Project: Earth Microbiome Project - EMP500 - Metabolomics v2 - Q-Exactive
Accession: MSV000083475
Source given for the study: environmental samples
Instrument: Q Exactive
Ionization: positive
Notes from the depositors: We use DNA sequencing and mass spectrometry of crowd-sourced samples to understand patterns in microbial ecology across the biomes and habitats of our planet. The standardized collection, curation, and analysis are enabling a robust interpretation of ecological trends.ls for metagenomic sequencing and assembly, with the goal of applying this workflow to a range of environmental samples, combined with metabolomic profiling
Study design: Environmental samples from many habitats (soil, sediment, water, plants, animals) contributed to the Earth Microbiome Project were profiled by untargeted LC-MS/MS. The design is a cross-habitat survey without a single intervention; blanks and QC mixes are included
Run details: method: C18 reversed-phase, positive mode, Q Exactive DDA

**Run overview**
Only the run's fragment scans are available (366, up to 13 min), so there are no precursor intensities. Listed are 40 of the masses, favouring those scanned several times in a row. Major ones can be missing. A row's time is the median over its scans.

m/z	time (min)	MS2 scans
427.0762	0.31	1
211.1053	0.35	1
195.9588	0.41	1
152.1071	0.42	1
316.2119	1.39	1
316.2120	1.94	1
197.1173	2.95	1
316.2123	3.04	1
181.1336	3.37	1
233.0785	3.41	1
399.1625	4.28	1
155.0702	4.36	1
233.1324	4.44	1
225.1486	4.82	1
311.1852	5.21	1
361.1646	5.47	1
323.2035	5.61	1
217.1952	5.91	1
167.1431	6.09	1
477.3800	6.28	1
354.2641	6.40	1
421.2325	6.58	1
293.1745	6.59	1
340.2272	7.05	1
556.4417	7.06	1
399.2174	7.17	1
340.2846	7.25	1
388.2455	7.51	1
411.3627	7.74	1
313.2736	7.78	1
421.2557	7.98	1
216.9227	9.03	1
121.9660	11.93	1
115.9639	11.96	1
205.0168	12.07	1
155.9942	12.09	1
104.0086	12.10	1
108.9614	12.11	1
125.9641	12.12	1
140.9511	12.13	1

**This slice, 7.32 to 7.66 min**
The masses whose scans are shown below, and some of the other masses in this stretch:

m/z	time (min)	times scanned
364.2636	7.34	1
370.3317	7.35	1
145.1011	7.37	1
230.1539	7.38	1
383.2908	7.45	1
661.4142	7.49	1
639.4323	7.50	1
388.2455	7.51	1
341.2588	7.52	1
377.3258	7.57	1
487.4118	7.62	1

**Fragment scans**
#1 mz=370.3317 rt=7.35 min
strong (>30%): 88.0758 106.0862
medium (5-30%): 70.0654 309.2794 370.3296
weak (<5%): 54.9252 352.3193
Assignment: [M+H]+ of C22H43NO3. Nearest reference: FA 18:1 amide of diethanolamine; the fit is partial. The chain is known only by its carbons and double bonds.
Assigned peaks:
70.0654 C4H8N+
88.0758 C4H10NO+
106.0862 C4H12NO2+
309.2794 C20H37O2+ (loss of C2H7NO)
370.3296 C22H44NO3+ (precursor)

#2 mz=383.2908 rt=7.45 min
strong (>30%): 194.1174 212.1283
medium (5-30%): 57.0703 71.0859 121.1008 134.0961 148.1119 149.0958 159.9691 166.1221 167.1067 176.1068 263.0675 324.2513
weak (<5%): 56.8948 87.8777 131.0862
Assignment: C21H39N2O4+; most likely C21H35NO4 as [M+NH4]+. No structure assigned.
Assigned peaks:
57.0703 C4H9+
71.0859 C5H11+
121.1008 C9H13+
131.0862 C10H11+
134.0961 C9H12N+
148.1119 C10H14N+
149.0958 C10H13O+
166.1221 C10H16NO+
167.1067 C10H15O2+
176.1068 C11H14NO+
194.1174 C11H16NO2+ (loss of C10H23NO2)
212.1283 C11H18NO3+ (loss of C10H21NO)

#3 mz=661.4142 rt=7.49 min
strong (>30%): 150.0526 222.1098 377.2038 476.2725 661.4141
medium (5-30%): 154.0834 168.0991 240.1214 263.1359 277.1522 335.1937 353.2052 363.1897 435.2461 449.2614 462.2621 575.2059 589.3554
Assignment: C33H58N4NaO8+; most likely C33H58N4O8 as [M+Na]+. No structure assigned. Class: Peptidomimetics.
Ranked candidates for C33H58N4O8 [M+Na]+:
Sporidesmolide-I, CC(C)CC1N=C(O)C(C(C)C)N=C(O)C(C(C)C)OC(=O)C(CC(C)C)N(C)C(=O)C(C(C)C)N=C(O)C(C(C)C)OC1=O (0.16)
CC(C)CC1NC(=O)C(C(C)C)NC(=O)CC(C)COC(=O)C(CC(C)C)N(C)C(=O)C(C(C)C)NC(=O)C(C(C)C)OC1=O (0.14)
none of these (0.70)
Assigned peaks:
150.0526 C6H9NNaO2+
154.0834 C6H13NNaO2+
168.0991 C7H15NNaO2+
222.1098 C10H17NNaO3+
240.1214 C10H19NNaO4+
277.1522 C13H22N2NaO3+
335.1937 C16H28N2NaO4+
353.2052 C16H30N2NaO5+
363.1897 C17H28N2NaO5+
462.2621 C26H38O7+•
476.2725 C23H39N3NaO6+ (loss of C10H19NO2)
589.3554 C29H50N4NaO7+ (loss of C4H8O)
661.4141 C33H58N4NaO8+ (precursor)

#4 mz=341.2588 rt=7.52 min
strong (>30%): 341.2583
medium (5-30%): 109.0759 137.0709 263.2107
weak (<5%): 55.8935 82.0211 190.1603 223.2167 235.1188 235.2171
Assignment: Tentative composition C22H33N2O+.
Ranked candidates for C22H32N2O [M+H]+:
2-(2-ethyl-6-methylphenoxy)-3-nonylpyrazine, CCCCCCCCCc1nccnc1Oc1c(C)cccc1CC (0.09)
CC(C)(C)CC12CC3CC(C1)C(NC(=O)Cc1cccnc1)C(C3)C2 (0.04)
none of these (0.87)
Assigned peaks:
109.0759 C6H9N2+
137.0709 C7H9N2O+
223.2167 C14H27N2+ (loss of C8H6O)
235.2171 C15H27N2+ (loss of C7H6O)
341.2583 C22H33N2O+ (precursor)

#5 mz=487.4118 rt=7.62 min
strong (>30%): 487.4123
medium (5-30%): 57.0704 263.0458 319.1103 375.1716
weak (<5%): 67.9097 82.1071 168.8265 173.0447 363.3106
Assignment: Fragments with one fitting formula: 173.0447 C7H9O5+, 57.0704 C4H9+. Formula: undetermined. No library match.

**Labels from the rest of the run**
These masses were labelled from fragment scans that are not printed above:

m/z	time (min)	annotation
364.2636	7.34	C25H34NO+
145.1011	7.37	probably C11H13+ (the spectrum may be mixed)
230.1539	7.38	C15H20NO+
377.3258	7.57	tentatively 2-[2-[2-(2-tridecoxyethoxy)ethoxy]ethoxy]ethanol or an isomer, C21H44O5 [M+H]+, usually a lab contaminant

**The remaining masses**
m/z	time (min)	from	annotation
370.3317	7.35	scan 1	tentatively FA 18:1 amide of diethanolamine or an isomer, C22H43NO3 [M+H]+, usually a lab contaminant
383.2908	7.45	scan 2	probably C21H35NO4 [M+NH4]+
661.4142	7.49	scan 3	probably C33H58N4O8 [M+Na]+
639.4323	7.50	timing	probably [M+H]+ of the molecule that gives 661.4142 (C33H58N4O8)
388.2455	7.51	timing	probably [M+Na]+ of the molecule that gives 383.2908 (C21H35NO4)
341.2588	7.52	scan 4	tentatively C22H33N2O+
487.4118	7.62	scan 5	no label

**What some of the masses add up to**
- At 7.45 min, 2 masses probably come from one molecule, C21H35NO4: 383.2908 [M+NH4]+ and 388.2455 [M+Na]+.
- At 7.49 min, 2 masses probably come from one molecule, C33H58N4O8: 661.4142 [M+Na]+ and 639.4323 [M+H]+.